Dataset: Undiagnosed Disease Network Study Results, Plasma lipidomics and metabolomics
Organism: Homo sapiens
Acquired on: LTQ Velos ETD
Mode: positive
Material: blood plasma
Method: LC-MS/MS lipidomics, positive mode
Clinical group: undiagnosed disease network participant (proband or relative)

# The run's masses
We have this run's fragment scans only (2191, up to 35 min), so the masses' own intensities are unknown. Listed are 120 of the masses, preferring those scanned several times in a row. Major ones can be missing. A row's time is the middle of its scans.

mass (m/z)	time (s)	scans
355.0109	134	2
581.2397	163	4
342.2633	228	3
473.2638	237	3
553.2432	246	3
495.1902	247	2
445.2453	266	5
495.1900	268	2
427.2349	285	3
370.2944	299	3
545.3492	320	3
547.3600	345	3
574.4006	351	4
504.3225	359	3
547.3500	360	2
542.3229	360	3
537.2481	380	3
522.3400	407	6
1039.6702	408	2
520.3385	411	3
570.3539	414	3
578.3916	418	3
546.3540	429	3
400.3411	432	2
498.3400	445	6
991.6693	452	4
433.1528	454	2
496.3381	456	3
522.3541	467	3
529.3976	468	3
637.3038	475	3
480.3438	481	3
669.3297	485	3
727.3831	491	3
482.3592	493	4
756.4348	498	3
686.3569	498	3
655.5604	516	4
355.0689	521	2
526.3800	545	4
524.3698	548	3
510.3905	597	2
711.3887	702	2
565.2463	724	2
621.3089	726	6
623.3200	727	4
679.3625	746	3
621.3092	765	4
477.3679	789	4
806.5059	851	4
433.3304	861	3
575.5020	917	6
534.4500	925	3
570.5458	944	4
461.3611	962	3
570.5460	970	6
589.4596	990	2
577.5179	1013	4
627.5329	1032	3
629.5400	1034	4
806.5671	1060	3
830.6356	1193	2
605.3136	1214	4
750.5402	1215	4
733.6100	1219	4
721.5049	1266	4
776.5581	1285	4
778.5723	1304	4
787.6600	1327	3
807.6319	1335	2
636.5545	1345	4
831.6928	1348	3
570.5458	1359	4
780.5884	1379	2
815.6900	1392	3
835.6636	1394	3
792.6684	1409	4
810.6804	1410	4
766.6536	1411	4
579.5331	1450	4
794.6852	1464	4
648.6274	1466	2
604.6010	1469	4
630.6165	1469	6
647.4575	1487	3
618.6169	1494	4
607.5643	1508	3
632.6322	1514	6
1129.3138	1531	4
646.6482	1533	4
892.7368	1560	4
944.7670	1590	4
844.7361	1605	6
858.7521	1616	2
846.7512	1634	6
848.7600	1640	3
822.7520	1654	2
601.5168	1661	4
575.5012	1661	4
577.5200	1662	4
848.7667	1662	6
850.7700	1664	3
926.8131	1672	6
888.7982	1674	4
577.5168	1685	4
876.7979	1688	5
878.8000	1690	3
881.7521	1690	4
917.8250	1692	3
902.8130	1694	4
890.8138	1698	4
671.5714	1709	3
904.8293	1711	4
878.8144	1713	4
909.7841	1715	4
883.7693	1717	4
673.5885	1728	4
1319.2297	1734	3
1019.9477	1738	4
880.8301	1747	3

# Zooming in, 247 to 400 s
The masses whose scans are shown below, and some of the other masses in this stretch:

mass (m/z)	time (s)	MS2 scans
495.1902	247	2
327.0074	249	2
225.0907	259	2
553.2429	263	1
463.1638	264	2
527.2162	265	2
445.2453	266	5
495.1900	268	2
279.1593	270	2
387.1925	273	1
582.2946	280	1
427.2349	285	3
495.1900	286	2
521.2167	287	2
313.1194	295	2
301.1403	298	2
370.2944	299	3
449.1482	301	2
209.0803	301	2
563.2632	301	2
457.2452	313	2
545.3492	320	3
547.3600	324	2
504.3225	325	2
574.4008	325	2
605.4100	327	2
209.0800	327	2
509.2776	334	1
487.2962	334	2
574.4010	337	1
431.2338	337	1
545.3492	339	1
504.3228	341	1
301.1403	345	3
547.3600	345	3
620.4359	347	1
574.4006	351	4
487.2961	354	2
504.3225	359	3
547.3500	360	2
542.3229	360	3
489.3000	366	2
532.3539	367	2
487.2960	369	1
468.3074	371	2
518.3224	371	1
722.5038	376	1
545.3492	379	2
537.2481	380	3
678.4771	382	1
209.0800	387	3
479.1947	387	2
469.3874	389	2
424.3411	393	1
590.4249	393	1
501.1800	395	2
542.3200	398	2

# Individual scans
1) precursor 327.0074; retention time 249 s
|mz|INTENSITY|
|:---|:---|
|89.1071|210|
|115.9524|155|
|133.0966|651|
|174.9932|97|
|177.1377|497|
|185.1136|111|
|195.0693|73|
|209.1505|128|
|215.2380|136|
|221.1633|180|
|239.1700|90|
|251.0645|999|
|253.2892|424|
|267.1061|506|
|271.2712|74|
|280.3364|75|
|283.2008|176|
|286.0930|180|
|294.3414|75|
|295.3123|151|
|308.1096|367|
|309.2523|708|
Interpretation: Low-mass fragments fit 89.1071 C4H13N2+.

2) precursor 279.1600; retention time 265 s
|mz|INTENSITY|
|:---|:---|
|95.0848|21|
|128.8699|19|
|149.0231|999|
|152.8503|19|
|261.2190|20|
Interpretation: Ion C16H23O4+, likely [M+H]+ of C16H22O4; structure open. Likely class: Benzene and substituted derivatives.
Annotated peaks: m/z 149.0231 C8H5O3+

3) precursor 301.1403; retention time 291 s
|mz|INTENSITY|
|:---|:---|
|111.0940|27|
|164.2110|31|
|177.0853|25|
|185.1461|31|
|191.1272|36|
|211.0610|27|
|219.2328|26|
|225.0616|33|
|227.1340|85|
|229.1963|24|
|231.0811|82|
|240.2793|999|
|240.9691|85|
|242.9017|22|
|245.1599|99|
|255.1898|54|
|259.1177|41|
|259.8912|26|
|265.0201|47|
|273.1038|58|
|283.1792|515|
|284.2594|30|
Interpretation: Ion formula C16H22NaO4+; adduct and structure open. Another ion of the same compound would help confirm this.

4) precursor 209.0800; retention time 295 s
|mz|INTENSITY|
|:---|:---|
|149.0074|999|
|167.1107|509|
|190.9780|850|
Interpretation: Tentative composition C11H13O4+. A better scan would help confirm this. Some main peaks are unassigned, so the spectrum may be mixed.

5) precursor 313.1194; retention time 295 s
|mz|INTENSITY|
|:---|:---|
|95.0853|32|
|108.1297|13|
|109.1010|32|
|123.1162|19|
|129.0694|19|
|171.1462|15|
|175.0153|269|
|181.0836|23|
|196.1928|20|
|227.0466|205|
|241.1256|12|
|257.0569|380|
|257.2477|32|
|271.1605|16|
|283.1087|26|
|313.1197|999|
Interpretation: Losses from the precursor: C4H8 to 257.0569. Tentative formulas, best first: C15H22O5P+ 0.59; C16H22ClO4+ 0.10; C20H18NaO2+ 0.09. The first would be C15H21O5P as [M+H]+. Under C15H22O5P+: assigned ions: 283.1087 C14H20O4P+, 257.0569 C11H14O5P+, 227.0466 C10H12O4P+, 175.0153 C6H8O4P+, 129.0694 C10H9+, 123.1162 C9H15+, 109.1010 C8H13+, 95.0853 C7H11+.

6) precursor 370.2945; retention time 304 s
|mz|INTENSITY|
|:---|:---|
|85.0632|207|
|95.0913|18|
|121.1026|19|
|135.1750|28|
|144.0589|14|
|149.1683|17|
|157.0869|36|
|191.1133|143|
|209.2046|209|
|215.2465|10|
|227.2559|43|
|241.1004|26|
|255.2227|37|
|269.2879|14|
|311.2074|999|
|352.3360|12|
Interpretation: Tentative composition C21H40NO4+. A better scan would help confirm this.

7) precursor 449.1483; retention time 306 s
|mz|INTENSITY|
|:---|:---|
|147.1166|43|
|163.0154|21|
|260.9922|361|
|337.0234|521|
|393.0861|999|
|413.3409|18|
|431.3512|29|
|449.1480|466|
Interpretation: Losses from the precursor: C4H8 to 393.0861. Tentative formulas, best first: C19H31O8P2+ 0.29; C24H27NaO5P+ 0.09.

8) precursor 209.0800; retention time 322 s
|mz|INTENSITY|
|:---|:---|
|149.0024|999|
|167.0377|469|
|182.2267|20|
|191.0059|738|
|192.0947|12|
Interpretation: Tentative composition C11H13O4+. A better scan would help confirm this. Some main peaks are unassigned, so the spectrum may be mixed.

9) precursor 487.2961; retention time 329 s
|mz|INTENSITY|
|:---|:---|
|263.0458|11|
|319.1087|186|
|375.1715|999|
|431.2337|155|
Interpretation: [M+H]+ of C29H43O4P; best candidate, uncertain: CC(C)(C)c1cc2c(c(C(C)(C)C)c1)OP(=O)(O)Oc1c(cc(C(C)(C)C)cc1C(C)(C)C)C2. Likely class: Organic phosphoric acids and derivatives.
Ranked candidates for C29H43O4P [M+H]+: CC(C)(C)c1cc2c(c(C(C)(C)C)c1)OP(=O)(O)Oc1c(cc(C(C)(C)C)cc1C(C)(C)C)C2 (0.54); CC(C)(C)c1ccc2c(C(C)(C)C)c1Cc1c(C(C)(C)C)ccc(c1C(C)(C)C)OP(=O)(O)O2 (0.04); COP1(=O)Oc2c(cc(C(C)(C)C)cc2C(C)(C)C)-c2cc(C(C)(C)C)cc(C(C)(C)C)c2O1 (0.04); CC(C)(C)c1cc2c(c(C(C)(C)C)c1)Cc1c(cc(C(C)(C)C)cc1C(C)(C)C)OP(=O)(O)O2 (0.04); something else (0.34)
Annotated peaks: m/z 319.1087 C17H20O4P+; m/z 375.1715 C21H28O4P+; m/z 431.2337 C25H36O4P+ loss of C4H8

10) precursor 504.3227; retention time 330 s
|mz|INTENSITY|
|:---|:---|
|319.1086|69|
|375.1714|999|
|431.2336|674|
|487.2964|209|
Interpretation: Tentative composition C29H47NO4P+.
Ranked candidates for C29H43O4P [M+NH4]+: CC(C)(C)c1cc2c(c(C(C)(C)C)c1)OP(=O)(O)Oc1c(cc(C(C)(C)C)cc1C(C)(C)C)C2 (0.47); something else (0.53)
Annotated peaks: m/z 319.1086 C17H20O4P+; m/z 375.1714 C21H28O4P+; m/z 431.2336 C25H36O4P+ loss of C4H11N; m/z 487.2964 C29H44O4P+ loss of NH3

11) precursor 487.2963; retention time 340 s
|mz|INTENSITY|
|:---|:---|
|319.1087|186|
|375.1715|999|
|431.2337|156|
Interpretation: [M+H]+ of C29H43O4P; best candidate, uncertain: CC(C)(C)c1cc2c(c(C(C)(C)C)c1)OP(=O)(O)Oc1c(cc(C(C)(C)C)cc1C(C)(C)C)C2. Likely class: Organic phosphoric acids and derivatives.
Ranked candidates for C29H43O4P [M+H]+: CC(C)(C)c1cc2c(c(C(C)(C)C)c1)OP(=O)(O)Oc1c(cc(C(C)(C)C)cc1C(C)(C)C)C2 (0.53); CC(C)(C)c1ccc2c(C(C)(C)C)c1Cc1c(C(C)(C)C)ccc(c1C(C)(C)C)OP(=O)(O)O2 (0.04); COP1(=O)Oc2c(cc(C(C)(C)C)cc2C(C)(C)C)-c2cc(C(C)(C)C)cc(C(C)(C)C)c2O1 (0.04); CC(C)(C)c1cc2c(c(C(C)(C)C)c1)Cc1c(cc(C(C)(C)C)cc1C(C)(C)C)OP(=O)(O)O2 (0.04); something else (0.35)
Annotated peaks: m/z 319.1087 C17H20O4P+; m/z 375.1715 C21H28O4P+; m/z 431.2337 C25H36O4P+ loss of C4H8

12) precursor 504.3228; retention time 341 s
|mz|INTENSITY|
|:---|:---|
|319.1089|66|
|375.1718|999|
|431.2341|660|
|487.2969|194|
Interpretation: Tentative composition C29H47NO4P+.
Ranked candidates for C29H43O4P [M+NH4]+: CC(C)(C)c1cc2c(c(C(C)(C)C)c1)OP(=O)(O)Oc1c(cc(C(C)(C)C)cc1C(C)(C)C)C2 (0.47); something else (0.53)
Annotated peaks: m/z 319.1089 C17H20O4P+; m/z 375.1718 C21H28O4P+; m/z 431.2341 C25H36O4P+ loss of C4H11N; m/z 487.2969 C29H44O4P+ loss of NH3

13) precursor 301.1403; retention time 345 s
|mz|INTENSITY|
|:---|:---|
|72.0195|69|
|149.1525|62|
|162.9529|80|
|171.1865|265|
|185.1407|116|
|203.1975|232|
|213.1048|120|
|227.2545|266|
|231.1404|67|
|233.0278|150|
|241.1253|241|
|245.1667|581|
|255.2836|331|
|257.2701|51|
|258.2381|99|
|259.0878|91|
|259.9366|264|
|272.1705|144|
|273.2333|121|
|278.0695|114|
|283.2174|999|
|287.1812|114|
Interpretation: Ion formula C16H22NaO4+; adduct and structure open. Another ion of the same compound would help confirm this.

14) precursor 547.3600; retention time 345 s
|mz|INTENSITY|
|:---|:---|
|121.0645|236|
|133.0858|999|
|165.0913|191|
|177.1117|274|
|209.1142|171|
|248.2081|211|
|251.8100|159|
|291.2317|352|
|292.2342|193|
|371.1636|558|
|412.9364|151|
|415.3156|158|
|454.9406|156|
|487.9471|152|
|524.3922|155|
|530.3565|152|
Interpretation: Tentative composition C32H51O7+.

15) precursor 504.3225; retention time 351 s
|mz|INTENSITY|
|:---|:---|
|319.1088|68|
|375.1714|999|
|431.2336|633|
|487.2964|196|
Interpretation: Tentative composition C29H47NO4P+.
Ranked candidates for C29H43O4P [M+NH4]+: CC(C)(C)c1cc2c(c(C(C)(C)C)c1)OP(=O)(O)Oc1c(cc(C(C)(C)C)cc1C(C)(C)C)C2 (0.47); something else (0.53)
Annotated peaks: m/z 319.1088 C17H20O4P+; m/z 375.1714 C21H28O4P+; m/z 431.2336 C25H36O4P+ loss of C4H11N; m/z 487.2964 C29H44O4P+ loss of NH3

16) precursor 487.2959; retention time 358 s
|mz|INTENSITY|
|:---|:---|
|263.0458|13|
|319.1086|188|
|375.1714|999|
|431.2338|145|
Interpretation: [M+H]+ of C29H43O4P; best candidate, uncertain: CC(C)(C)c1cc2c(c(C(C)(C)C)c1)OP(=O)(O)Oc1c(cc(C(C)(C)C)cc1C(C)(C)C)C2. Likely class: Organic phosphoric acids and derivatives.
Ranked candidates for C29H43O4P [M+H]+: CC(C)(C)c1cc2c(c(C(C)(C)C)c1)OP(=O)(O)Oc1c(cc(C(C)(C)C)cc1C(C)(C)C)C2 (0.54); CC(C)(C)c1ccc2c(C(C)(C)C)c1Cc1c(C(C)(C)C)ccc(c1C(C)(C)C)OP(=O)(O)O2 (0.04); COP1(=O)Oc2c(cc(C(C)(C)C)cc2C(C)(C)C)-c2cc(C(C)(C)C)cc(C(C)(C)C)c2O1 (0.04); CC(C)(C)c1cc2c(c(C(C)(C)C)c1)Cc1c(cc(C(C)(C)C)cc1C(C)(C)C)OP(=O)(O)O2 (0.04); something else (0.34)
Annotated peaks: m/z 319.1086 C17H20O4P+; m/z 375.1714 C21H28O4P+; m/z 431.2338 C25H36O4P+ loss of C4H8

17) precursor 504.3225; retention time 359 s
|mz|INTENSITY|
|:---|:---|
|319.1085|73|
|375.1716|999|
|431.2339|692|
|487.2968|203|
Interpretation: Tentative composition C29H47NO4P+.
Ranked candidates for C29H43O4P [M+NH4]+: CC(C)(C)c1cc2c(c(C(C)(C)C)c1)OP(=O)(O)Oc1c(cc(C(C)(C)C)cc1C(C)(C)C)C2 (0.47); something else (0.53)
Annotated peaks: m/z 319.1085 C17H20O4P+; m/z 375.1716 C21H28O4P+; m/z 431.2339 C25H36O4P+ loss of C4H11N; m/z 487.2968 C29H44O4P+ loss of NH3

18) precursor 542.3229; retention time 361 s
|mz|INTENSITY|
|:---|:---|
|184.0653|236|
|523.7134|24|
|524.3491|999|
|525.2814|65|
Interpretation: Tentative composition C28H49NO7P+. Some main peaks are unassigned, so the spectrum may be mixed.

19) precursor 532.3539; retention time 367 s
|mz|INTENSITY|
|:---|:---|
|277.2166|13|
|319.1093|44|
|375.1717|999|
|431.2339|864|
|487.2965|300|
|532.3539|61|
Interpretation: Losses from the precursor: C2H7N to 487.2965. Tentative formulas, best first: C31H51NO4P+ 0.34.

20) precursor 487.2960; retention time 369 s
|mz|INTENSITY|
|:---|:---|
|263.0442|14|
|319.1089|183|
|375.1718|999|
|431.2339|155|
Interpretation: [M+H]+ of C29H43O4P; best candidate, uncertain: CC(C)(C)c1cc2c(c(C(C)(C)C)c1)OP(=O)(O)Oc1c(cc(C(C)(C)C)cc1C(C)(C)C)C2. Likely class: Organic phosphoric acids and derivatives.
Ranked candidates for C29H43O4P [M+H]+: CC(C)(C)c1cc2c(c(C(C)(C)C)c1)OP(=O)(O)Oc1c(cc(C(C)(C)C)cc1C(C)(C)C)C2 (0.54); CC(C)(C)c1ccc2c(C(C)(C)C)c1Cc1c(C(C)(C)C)ccc(c1C(C)(C)C)OP(=O)(O)O2 (0.04); COP1(=O)Oc2c(cc(C(C)(C)C)cc2C(C)(C)C)-c2cc(C(C)(C)C)cc(C(C)(C)C)c2O1 (0.04); CC(C)(C)c1cc2c(c(C(C)(C)C)c1)Cc1c(cc(C(C)(C)C)cc1C(C)(C)C)OP(=O)(O)O2 (0.04); something else (0.34)
Annotated peaks: m/z 319.1089 C17H20O4P+; m/z 375.1718 C21H28O4P+; m/z 431.2339 C25H36O4P+ loss of C4H8

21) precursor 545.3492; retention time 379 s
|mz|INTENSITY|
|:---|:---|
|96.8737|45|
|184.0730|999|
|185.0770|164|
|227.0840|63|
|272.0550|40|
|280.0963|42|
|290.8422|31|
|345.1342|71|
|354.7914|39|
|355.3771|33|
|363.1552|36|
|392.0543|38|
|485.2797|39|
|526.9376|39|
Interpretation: Tentative composition C31H50N2O4P+. Another ion of the same compound would help confirm this.
Annotated peaks: m/z 184.0730 C5H15NO4P+; m/z 227.0840 C18H11+; m/z 345.1342 C18H22N2O3P+

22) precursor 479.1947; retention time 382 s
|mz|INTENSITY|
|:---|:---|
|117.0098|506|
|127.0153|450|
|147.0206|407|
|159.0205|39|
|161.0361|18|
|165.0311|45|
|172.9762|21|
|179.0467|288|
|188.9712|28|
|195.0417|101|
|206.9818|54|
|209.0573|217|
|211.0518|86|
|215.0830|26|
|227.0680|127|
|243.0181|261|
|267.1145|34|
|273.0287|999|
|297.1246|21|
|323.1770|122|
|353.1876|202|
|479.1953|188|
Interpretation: Ion C21H37O8P2+, likely [M+H]+ of C21H36O8P2; structure open.
Ranked candidates for C21H36O8P2 [M+H]+: COP(=O)(OC)OCC1(CO)COP(Oc2ccc(C(C)(C)C)cc2C(C)(C)C)OC1 (in silico) (0.13); something else (0.87)
Annotated peaks: m/z 127.0153 C2H8O4P+; m/z 147.0206 C5H8O3P+; m/z 165.0311 C5H10O4P+; m/z 179.0467 C6H12O4P+; m/z 195.0417 C6H12O5P+; m/z 206.9818 C2H9O7P2+; m/z 209.0573 C7H14O5P+; m/z 211.0518 C10H12O3P+; m/z 243.0181 C6H13O6P2+; m/z 273.0287 C7H15O7P2+; m/z 323.1770 C18H28O3P+; m/z 353.1876 C19H30O4P+; m/z 479.1953 C21H37O8P2+ (precursor)

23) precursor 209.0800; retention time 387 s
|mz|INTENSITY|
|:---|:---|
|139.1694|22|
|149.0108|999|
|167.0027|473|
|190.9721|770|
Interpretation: Tentative composition C11H13O4+. A better scan would help confirm this. Some main peaks are unassigned, so the spectrum may be mixed.

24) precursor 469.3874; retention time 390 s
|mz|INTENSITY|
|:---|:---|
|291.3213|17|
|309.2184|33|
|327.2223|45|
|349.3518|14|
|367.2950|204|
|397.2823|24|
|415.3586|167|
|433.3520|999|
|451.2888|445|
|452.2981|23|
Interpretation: Tentative composition C28H53O5+. A better scan would help confirm this. Some main peaks are unassigned, so the spectrum may be mixed.

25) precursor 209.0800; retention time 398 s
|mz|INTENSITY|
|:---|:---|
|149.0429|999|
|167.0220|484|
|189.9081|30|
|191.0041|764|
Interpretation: Tentative composition C11H13O4+. A better scan would help confirm this. Some main peaks are unassigned, so the spectrum may be mixed.

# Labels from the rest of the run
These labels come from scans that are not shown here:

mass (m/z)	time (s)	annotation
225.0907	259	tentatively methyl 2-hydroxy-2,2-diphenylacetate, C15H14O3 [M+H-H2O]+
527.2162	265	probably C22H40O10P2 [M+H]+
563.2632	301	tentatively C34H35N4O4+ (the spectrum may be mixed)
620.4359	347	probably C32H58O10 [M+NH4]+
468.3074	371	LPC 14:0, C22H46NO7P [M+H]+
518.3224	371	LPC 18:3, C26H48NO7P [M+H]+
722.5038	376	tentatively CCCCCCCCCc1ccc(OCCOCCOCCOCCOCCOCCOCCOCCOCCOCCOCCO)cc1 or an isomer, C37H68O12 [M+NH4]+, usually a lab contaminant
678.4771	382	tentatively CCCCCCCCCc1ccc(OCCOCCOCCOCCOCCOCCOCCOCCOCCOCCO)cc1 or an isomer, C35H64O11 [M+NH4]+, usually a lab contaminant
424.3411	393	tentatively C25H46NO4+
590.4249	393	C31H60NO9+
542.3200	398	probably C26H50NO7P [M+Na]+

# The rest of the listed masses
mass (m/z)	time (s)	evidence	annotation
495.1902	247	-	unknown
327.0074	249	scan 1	unknown
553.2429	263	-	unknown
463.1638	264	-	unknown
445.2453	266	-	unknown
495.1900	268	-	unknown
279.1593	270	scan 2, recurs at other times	probably C16H22O4 [M+H]+ (perhaps background, or a peak's tail)
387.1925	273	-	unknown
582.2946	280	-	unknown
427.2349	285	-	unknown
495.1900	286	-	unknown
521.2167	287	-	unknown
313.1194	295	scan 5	unknown
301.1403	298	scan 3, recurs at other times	probably C16H22NaO4+ (perhaps background, or a peak's tail)
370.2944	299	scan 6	tentatively C21H40NO4+
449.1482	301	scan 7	unknown
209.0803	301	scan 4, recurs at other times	tentatively C11H13O4+ (the spectrum may be mixed) (perhaps background, or a peak's tail)
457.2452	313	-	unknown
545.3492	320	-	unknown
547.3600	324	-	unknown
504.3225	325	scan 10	tentatively C29H47NO4P+
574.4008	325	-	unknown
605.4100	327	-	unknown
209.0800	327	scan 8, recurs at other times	tentatively C11H13O4+ (the spectrum may be mixed) (perhaps background, or a peak's tail)
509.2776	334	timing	probably [M+Na]+ of the molecule that gives 487.2962 (C29H43O4P), usually a lab contaminant
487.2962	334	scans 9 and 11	tentatively CC(C)(C)c1cc2c(c(C(C)(C)C)c1)OP(=O)(O)Oc1c(cc(C(C)(C)C)cc1C(C)(C)C)C2, C29H43O4P [M+H]+, usually a lab contaminant
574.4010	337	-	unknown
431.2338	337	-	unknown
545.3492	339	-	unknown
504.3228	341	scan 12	tentatively C29H47NO4P+
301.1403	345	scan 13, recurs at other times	probably C16H22NaO4+ (perhaps background, or a peak's tail)
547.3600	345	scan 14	tentatively C32H51O7+
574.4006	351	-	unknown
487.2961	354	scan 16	tentatively CC(C)(C)c1cc2c(c(C(C)(C)C)c1)OP(=O)(O)Oc1c(cc(C(C)(C)C)cc1C(C)(C)C)C2, C29H43O4P [M+H]+, usually a lab contaminant
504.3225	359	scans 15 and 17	tentatively C29H47NO4P+
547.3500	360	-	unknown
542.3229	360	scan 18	tentatively C28H49NO7P+ (the spectrum may be mixed)
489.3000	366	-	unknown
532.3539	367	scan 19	unknown
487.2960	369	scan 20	tentatively CC(C)(C)c1cc2c(c(C(C)(C)C)c1)OP(=O)(O)Oc1c(cc(C(C)(C)C)cc1C(C)(C)C)C2, C29H43O4P [M+H]+, usually a lab contaminant
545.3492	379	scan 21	tentatively C31H50N2O4P+
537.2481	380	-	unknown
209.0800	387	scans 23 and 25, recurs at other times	tentatively C11H13O4+ (the spectrum may be mixed) (perhaps background, or a peak's tail)
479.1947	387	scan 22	probably C21H36O8P2 [M+H]+
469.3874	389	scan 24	tentatively C28H53O5+ (the spectrum may be mixed)
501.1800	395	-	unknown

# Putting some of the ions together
- At 334 s, 2 masses probably come from one molecule, tentatively CC(C)(C)c1cc2c(c(C(C)(C)C)c1)OP(=O)(O)Oc1c(cc(C(C)(C)C)cc1C(C)(C)C)C2 (C29H43O4P), usually a lab contaminant: 487.2962 [M+H]+ and 509.2776 [M+Na]+.